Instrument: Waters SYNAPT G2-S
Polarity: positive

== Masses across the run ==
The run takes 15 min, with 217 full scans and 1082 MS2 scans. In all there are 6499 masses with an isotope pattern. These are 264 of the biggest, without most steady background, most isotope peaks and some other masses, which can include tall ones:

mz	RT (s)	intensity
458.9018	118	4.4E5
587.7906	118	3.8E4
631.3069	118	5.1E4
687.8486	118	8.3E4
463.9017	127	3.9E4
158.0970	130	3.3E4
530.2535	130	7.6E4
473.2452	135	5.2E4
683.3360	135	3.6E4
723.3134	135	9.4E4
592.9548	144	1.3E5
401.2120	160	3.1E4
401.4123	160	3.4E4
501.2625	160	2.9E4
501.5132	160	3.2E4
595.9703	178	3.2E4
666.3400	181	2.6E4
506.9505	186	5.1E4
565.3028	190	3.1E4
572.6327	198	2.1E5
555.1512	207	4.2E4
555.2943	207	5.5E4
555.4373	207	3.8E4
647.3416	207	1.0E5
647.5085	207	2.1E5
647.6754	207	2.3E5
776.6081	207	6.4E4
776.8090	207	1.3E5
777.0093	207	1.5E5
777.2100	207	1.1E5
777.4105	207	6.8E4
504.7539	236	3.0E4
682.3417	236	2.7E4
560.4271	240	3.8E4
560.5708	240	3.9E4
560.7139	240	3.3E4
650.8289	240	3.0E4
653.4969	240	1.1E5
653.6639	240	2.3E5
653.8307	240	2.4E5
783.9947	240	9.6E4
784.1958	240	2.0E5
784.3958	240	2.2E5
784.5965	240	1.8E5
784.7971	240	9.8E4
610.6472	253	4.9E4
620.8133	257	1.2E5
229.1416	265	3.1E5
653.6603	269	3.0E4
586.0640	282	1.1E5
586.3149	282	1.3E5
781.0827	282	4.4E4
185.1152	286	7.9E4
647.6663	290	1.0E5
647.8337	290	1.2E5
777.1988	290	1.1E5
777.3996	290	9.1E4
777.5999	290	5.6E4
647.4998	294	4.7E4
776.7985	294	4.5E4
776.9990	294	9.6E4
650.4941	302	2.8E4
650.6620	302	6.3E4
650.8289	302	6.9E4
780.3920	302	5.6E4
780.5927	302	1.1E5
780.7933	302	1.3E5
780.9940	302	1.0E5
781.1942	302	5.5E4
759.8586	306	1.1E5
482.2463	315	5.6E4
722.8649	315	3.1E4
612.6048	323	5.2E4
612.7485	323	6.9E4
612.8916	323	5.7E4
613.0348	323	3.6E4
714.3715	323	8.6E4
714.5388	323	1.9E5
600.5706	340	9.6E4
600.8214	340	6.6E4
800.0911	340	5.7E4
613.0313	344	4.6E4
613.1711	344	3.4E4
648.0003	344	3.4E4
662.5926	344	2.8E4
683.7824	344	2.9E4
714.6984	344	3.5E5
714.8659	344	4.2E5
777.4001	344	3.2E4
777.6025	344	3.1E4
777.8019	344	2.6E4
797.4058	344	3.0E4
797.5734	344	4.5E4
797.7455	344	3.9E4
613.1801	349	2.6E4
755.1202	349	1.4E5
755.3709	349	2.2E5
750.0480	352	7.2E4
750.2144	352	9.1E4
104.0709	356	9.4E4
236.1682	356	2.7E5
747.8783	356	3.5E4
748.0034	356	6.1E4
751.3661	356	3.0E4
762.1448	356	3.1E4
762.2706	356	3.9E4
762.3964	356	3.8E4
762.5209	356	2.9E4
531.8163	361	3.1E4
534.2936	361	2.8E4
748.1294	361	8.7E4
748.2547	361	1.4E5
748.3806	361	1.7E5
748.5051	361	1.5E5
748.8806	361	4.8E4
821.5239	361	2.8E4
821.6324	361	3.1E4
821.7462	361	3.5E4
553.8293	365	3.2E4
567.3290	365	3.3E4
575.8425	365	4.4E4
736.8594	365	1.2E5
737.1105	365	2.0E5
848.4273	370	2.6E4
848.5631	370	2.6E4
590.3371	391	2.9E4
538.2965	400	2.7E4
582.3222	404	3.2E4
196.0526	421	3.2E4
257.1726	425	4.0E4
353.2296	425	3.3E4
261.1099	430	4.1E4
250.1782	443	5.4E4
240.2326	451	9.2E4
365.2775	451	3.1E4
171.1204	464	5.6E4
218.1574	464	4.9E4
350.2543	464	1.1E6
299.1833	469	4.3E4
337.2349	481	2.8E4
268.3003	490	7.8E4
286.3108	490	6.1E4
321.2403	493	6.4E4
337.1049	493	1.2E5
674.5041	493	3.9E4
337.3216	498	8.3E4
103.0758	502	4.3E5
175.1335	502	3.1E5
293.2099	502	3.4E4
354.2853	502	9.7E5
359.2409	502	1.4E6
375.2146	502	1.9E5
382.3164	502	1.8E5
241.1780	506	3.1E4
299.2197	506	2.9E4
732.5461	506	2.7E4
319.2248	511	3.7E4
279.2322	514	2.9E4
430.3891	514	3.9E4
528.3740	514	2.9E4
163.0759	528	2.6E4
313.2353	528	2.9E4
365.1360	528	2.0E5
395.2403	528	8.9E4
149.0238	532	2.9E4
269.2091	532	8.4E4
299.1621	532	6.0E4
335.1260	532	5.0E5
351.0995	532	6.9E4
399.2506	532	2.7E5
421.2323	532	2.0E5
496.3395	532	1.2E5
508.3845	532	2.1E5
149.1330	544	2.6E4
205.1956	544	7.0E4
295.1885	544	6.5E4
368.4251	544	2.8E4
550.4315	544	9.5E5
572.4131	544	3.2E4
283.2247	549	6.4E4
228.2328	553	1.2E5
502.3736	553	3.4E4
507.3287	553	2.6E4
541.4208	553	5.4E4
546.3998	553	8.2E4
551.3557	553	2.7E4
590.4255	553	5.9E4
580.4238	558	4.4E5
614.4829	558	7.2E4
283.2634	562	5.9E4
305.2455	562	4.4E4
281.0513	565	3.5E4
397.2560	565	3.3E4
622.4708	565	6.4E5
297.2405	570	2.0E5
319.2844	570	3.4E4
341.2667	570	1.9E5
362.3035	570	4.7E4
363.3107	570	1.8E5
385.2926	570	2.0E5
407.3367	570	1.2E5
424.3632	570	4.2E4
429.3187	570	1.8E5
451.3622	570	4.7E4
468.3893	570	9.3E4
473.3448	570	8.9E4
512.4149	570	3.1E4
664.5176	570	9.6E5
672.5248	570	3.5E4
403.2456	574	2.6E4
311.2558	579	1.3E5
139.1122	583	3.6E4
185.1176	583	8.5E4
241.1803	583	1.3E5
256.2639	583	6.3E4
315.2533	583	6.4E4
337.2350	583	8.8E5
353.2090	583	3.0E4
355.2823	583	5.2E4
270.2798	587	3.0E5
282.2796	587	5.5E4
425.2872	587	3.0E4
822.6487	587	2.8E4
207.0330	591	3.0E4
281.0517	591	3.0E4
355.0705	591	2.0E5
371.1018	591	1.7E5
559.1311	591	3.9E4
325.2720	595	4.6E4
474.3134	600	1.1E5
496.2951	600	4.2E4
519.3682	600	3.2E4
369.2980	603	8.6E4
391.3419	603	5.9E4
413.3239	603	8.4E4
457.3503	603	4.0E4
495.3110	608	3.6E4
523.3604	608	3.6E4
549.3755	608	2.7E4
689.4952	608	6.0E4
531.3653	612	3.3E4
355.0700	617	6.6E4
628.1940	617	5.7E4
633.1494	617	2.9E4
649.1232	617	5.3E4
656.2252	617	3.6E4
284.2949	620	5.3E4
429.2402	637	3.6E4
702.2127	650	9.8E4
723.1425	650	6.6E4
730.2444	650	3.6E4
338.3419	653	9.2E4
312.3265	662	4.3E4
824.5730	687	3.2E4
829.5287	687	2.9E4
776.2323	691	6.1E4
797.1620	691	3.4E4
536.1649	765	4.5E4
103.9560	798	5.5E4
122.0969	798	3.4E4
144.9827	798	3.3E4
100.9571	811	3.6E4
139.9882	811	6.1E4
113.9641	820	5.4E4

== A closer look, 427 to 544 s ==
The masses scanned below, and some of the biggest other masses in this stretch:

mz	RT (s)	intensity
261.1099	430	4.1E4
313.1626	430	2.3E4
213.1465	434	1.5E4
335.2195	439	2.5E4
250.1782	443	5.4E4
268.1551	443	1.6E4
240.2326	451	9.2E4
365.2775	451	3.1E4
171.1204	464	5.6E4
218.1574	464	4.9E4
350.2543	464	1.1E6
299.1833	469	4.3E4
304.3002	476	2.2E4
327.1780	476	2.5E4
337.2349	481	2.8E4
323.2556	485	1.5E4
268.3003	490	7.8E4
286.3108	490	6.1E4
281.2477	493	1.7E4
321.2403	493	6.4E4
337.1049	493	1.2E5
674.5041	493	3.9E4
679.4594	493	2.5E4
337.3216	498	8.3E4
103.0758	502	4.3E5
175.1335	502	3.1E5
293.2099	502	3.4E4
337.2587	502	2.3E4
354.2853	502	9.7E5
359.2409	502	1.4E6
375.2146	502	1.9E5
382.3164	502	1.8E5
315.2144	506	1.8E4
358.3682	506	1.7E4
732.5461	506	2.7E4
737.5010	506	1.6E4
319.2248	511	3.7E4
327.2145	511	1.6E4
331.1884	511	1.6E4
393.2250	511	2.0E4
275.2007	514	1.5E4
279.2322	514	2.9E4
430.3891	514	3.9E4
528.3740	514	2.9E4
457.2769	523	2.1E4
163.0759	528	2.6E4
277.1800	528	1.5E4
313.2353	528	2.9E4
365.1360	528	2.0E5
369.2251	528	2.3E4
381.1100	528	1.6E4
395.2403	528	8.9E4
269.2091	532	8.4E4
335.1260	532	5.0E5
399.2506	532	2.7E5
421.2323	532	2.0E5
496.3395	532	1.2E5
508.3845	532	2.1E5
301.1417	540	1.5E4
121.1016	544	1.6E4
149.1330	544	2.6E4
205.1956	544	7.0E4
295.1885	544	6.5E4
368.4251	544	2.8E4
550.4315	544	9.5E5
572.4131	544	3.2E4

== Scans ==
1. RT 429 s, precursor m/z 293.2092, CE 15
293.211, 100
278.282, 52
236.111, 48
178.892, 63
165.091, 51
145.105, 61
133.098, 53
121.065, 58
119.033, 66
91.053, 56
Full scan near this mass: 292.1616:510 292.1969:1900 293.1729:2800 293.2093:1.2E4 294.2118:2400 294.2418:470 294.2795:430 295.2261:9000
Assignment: Tentative composition C18H29O3+. This spectrum alone may not be enough to confirm it. Much of the strong signal is not assigned to this ion.

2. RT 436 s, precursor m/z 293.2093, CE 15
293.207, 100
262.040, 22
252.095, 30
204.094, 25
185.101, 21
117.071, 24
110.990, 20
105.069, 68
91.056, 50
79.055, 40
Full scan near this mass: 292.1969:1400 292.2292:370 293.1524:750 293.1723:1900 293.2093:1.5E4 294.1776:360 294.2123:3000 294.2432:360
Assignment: Formula candidates: C18H29O3+ 0.38.

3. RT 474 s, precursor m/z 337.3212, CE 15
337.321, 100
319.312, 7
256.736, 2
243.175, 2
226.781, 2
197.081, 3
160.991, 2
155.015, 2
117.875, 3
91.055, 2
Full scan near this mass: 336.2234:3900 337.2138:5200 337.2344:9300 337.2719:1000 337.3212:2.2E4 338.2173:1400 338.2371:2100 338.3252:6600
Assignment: Mass differences fit H2O to 319.312. The spectrum may be mixed.

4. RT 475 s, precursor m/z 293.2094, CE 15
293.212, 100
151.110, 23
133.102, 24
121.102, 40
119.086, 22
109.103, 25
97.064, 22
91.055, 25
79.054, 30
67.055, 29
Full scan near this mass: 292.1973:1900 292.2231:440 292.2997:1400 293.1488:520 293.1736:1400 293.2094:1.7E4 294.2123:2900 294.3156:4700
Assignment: Tentative composition C18H29O3+.

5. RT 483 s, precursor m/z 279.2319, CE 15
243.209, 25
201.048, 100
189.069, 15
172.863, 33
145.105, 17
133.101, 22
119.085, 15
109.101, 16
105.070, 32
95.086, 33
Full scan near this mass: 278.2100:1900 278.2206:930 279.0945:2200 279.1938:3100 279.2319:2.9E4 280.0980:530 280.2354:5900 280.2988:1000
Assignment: Tentative composition C18H31O2+.

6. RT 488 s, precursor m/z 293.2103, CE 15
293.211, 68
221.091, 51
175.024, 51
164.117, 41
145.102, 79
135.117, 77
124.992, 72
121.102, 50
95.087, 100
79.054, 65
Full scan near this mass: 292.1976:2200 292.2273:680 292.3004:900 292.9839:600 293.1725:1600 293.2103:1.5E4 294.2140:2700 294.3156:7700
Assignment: The ion is C18H29O3+.

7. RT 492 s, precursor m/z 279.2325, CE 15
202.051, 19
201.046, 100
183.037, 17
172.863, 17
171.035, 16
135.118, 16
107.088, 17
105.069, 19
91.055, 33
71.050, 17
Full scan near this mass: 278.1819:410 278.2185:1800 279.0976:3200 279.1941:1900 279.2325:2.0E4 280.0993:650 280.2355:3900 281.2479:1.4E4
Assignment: No annotation.

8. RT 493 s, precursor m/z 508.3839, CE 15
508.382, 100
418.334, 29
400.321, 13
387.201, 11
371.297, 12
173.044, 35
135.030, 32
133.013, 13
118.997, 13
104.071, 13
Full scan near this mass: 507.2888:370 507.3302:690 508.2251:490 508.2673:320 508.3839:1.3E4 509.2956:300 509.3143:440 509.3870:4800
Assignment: Not annotated.

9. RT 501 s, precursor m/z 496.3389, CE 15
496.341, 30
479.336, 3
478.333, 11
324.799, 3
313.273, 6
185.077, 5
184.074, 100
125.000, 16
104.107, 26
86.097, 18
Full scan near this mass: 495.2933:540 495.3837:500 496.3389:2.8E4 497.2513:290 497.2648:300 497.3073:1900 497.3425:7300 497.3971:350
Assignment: Lipid: LPC 16:0 (C24H50NO7P, [M+H]+).
Peaks:
  86.097 C5H12N+
  104.107 C5H14NO+
  125.000 C2H6O4P+
  184.074 C5H15NO4P+
  313.273 C19H37O3+ (loss of C5H14NO4P)
  478.333 C24H49NO6P+ (loss of H2O)
  496.341 C24H51NO7P+ (precursor)

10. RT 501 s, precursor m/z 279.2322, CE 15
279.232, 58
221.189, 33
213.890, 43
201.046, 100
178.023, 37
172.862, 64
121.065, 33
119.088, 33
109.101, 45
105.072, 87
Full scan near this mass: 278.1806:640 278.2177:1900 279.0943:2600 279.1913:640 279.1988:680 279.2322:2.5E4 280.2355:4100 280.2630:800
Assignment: Unassigned.

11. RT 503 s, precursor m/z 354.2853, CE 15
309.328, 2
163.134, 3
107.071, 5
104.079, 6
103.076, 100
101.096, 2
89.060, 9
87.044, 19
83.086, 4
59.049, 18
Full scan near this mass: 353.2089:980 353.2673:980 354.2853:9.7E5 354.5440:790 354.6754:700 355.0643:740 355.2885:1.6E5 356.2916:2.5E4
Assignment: Likely formula C17H36O6 ([M+NH4]+, ion C17H40NO6+). Likely class: Organooxygen compounds.
Peaks:
  59.049 C3H7O+
  83.086 C6H11+
  87.044 C4H7O2+
  89.060 C4H9O2+
  103.076 C5H11O2+
  107.071 C4H11O3+
Possible structures for C17H36O6 [M+NH4]+ (probability):
  42% CCCCOCCOCCOCOCCOCCOCCCC
  58% other

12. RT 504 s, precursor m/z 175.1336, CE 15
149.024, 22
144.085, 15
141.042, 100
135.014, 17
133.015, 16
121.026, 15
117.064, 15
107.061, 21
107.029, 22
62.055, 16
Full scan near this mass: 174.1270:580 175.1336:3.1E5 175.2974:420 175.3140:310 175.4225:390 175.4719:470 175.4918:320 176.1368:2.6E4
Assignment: Not annotated.

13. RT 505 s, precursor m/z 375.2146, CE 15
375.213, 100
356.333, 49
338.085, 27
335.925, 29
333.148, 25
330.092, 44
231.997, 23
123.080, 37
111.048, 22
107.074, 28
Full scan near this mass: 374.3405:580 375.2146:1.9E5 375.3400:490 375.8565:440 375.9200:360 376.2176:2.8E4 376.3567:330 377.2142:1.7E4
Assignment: Comes out with scan 11, and together they fit one molecule, C17H36O6, as [M+NH4]+ there and [M+K]+ here. That would make the ion C17H36KO6+.

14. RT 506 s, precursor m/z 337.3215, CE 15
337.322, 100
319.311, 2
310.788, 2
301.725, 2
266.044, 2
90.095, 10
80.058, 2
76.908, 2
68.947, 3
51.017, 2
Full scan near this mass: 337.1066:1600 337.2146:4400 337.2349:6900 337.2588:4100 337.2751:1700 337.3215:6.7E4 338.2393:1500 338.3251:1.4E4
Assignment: Mass differences fit H2O to 319.311.

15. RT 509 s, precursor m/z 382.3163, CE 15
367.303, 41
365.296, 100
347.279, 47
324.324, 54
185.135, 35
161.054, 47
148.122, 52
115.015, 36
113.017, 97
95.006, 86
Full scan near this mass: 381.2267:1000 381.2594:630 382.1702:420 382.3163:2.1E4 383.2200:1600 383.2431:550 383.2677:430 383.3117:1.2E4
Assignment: Not annotated.

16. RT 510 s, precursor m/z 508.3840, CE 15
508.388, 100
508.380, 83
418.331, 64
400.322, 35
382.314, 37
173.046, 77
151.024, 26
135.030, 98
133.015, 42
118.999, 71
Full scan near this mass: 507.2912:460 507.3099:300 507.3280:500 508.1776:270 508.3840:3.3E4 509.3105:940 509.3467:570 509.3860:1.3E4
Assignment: Not annotated.

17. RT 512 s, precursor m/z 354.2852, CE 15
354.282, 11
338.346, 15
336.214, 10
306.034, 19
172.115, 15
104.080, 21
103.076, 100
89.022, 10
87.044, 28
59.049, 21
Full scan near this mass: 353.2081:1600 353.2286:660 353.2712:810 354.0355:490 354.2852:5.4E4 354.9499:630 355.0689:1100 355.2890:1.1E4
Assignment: Likely formula C17H36O6 ([M+NH4]+, ion C17H40NO6+). Likely class: Organooxygen compounds. This scan alone may not settle the call.
Peaks:
  59.049 C3H7O+
  87.044 C4H7O2+
  103.076 C5H11O2+
  354.282 C17H40NO6+ (precursor)
Possible structures for C17H36O6 [M+NH4]+ (probability):
  34% CCCCOCCOCCOCOCCOCCOCCCC
  66% other

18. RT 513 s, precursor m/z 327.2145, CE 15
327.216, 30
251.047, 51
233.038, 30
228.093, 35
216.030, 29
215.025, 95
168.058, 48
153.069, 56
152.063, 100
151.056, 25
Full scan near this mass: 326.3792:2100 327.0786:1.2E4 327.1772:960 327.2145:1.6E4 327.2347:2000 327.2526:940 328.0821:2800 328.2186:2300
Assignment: Tentative composition C18H31O5+. This spectrum alone may not be enough to confirm it. The spectrum may be mixed.

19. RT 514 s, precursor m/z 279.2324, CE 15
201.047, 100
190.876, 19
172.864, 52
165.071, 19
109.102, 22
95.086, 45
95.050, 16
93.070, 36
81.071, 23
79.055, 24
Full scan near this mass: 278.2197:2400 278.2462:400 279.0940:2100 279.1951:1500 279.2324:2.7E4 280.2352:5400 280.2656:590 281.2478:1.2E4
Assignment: Unassigned.

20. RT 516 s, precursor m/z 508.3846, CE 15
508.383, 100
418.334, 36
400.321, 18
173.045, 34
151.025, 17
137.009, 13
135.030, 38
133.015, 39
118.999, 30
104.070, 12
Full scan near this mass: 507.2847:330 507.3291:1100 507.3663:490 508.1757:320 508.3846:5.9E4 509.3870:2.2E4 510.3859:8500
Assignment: Not annotated.

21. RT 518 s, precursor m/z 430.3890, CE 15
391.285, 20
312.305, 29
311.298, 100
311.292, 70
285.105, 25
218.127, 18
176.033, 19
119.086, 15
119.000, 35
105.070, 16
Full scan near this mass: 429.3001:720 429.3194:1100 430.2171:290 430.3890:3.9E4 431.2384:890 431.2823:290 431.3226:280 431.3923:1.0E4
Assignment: Tentative composition C25H52NO4+. This spectrum alone may not be enough to confirm it.

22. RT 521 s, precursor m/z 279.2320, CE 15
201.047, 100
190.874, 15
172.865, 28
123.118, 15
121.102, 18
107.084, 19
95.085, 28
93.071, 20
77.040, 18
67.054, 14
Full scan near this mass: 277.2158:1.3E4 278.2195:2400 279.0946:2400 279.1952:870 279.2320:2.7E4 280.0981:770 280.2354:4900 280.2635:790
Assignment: Unassigned.

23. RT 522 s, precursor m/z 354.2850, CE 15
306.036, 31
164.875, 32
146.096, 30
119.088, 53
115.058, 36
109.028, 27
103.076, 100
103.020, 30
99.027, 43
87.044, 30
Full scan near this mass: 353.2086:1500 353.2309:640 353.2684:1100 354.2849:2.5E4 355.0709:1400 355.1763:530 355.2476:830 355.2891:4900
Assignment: Not annotated.

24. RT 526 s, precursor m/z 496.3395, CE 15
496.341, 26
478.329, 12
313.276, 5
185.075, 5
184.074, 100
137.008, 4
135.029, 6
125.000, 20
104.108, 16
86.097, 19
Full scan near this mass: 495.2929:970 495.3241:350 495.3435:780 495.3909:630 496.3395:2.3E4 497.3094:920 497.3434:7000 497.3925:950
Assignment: LPC 16:0, C24H50NO7P, [M+H]+; lysophosphatidylcholine by its class-specific fragments. Branching and the place of the chain on the backbone are not determined.
Peaks:
  86.097 C5H12N+
  104.108 C5H14NO+
  125.000 C2H6O4P+
  184.074 C5H15NO4P+
  313.276 C19H37O3+ (loss of C5H14NO4P)
  478.329 C24H49NO6P+ (loss of H2O)
  496.341 C24H51NO7P+ (precursor)

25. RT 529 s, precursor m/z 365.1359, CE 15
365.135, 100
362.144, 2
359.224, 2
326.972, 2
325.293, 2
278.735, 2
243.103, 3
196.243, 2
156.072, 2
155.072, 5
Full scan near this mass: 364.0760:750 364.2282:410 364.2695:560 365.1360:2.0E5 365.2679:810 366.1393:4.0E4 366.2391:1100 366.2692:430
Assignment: Unassigned.

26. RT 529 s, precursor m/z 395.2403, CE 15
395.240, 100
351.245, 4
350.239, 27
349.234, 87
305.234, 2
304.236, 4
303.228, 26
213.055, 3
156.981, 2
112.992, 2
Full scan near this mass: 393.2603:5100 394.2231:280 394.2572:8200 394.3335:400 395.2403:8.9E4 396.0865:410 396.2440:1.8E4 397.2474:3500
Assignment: Tentative composition C20H36NaO6+.
Peaks:
  303.228 C18H32NaO2+ (loss of C2H4O4)
  349.234 C19H34NaO4+ (loss of CH2O2)
  395.240 C20H36NaO6+ (precursor)

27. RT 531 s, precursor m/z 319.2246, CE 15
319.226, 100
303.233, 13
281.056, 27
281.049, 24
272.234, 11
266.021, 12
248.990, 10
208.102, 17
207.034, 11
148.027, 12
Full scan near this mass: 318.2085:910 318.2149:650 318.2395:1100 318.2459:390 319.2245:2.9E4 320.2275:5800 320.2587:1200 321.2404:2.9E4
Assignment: Unassigned.

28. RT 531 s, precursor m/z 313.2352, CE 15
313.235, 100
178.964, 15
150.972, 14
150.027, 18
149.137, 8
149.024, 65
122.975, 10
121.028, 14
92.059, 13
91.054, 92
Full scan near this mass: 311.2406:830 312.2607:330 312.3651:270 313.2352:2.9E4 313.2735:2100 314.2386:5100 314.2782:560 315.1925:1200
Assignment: Unknown.

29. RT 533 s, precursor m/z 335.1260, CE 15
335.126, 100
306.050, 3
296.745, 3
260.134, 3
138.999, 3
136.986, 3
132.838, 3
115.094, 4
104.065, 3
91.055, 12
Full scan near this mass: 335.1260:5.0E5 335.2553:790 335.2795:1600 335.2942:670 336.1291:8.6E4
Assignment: Unassigned.

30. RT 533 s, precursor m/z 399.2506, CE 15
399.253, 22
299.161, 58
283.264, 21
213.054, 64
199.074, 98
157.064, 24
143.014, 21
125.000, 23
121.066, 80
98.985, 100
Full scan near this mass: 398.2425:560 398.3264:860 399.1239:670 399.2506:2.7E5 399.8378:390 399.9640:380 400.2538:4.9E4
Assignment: Tentatively Tri(butoxyethyl)phosphate, CCCCOCCOP(=O)(OCCOCCCC)OCCOCCCC (C18H39O7P, [M+H]+). Likely class: Organic phosphoric acids and derivatives.
Peaks:
  98.985 H4O4P+
  121.066 C8H9O+
  125.000 C2H6O4P+
  157.064 C11H9O+
  199.074 C6H16O5P+
  299.161 C12H28O6P+ (loss of C6H12O)
  399.253 C18H40O7P+ (precursor)
Possible structures for C18H39O7P [M+H]+ (probability):
  61% Tri(butoxyethyl)phosphate, CCCCOCCOP(=O)(OCCOCCCC)OCCOCCCC
  7% tris[1-(2-methylpropoxy)ethyl] phosphate, CC(C)COC(C)OP(=O)(OC(C)OCC(C)C)OC(C)OCC(C)C
  32% other

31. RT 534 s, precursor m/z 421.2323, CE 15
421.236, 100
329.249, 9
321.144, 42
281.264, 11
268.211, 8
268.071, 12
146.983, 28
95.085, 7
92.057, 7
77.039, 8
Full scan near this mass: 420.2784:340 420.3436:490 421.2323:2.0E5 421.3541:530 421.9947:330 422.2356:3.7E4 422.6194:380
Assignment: Comes out with scan 30, and the two masses fit one molecule, C18H39O7P, as [M+H]+ there and [M+Na]+ here. Tentatively Tri(butoxyethyl)phosphate, CCCCOCCOP(=O)(OCCOCCCC)OCCOCCCC (C18H39O7P, [M+Na]+).

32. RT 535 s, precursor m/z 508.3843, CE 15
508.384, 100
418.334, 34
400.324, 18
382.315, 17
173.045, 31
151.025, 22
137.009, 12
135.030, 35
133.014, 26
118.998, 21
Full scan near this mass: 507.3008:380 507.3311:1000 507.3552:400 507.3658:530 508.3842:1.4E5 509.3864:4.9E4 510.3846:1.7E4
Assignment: Unknown.

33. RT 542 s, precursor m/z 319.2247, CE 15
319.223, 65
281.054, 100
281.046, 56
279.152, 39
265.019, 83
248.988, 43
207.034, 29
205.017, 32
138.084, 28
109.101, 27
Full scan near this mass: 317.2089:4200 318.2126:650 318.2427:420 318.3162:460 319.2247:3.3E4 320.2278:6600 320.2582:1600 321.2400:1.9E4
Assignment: No confident match or formula.

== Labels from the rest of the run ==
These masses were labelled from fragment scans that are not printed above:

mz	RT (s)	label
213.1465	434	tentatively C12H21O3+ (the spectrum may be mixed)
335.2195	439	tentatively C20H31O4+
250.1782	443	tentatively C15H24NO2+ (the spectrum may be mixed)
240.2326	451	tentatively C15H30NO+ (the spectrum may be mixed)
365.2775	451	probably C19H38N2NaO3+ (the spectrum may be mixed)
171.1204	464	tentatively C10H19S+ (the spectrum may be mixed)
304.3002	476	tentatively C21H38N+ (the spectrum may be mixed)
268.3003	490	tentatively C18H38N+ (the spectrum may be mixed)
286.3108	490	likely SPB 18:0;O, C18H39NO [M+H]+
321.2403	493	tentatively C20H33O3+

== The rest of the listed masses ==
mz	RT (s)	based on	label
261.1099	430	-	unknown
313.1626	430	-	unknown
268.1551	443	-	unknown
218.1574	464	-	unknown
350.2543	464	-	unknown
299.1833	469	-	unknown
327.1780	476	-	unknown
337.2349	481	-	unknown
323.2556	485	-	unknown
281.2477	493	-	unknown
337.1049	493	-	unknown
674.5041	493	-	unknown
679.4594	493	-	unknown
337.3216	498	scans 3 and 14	unknown
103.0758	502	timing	probably an in-source fragment of the molecule that gives 354.2853 (C17H36O6)
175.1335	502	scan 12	unknown
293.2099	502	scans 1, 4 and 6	tentatively C18H29O3+ (the spectrum may be mixed)
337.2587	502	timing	probably [M+H]+ of the molecule that gives 354.2853 (C17H36O6)
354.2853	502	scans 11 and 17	probably C17H36O6 [M+NH4]+
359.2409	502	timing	probably [M+Na]+ of the molecule that gives 354.2853 (C17H36O6)
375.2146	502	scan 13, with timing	probably [M+K]+ of the molecule that gives 354.2853 (C17H36O6)
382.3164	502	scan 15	unknown
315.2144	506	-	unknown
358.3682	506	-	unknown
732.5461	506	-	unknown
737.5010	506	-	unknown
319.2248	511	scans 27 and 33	unknown
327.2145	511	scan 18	tentatively C18H31O5+ (the spectrum may be mixed)
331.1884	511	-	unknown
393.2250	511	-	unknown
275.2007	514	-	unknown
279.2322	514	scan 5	tentatively C18H31O2+
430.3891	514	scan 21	tentatively C25H52NO4+
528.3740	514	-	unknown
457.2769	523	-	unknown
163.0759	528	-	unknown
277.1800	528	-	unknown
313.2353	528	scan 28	unknown
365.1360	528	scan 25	unknown
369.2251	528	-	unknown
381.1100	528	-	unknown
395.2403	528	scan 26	tentatively C20H36NaO6+
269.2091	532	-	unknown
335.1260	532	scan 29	unknown
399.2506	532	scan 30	tentatively Tri(butoxyethyl)phosphate, C18H39O7P [M+H]+, usually a lab contaminant
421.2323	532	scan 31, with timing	probably [M+Na]+ of the molecule that gives 399.2506 (tentatively Tri(butoxyethyl)phosphate), usually a lab contaminant
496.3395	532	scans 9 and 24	LPC 16:0, C24H50NO7P [M+H]+
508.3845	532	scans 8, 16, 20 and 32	unknown
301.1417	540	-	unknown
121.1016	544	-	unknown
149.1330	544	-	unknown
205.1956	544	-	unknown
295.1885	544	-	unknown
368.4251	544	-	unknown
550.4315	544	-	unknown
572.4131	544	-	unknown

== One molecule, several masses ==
- At 502 s, 5 masses probably come from one molecule, C17H36O6: 354.2853 [M+NH4]+, 337.2587 [M+H]+, 359.2409 [M+Na]+, 375.2146 [M+K]+ and 103.0758 fragment.
- At 532 s, 2 masses probably come from one molecule, tentatively Tri(butoxyethyl)phosphate (C18H39O7P), usually a lab contaminant: 399.2506 [M+H]+ and 421.2323 [M+Na]+.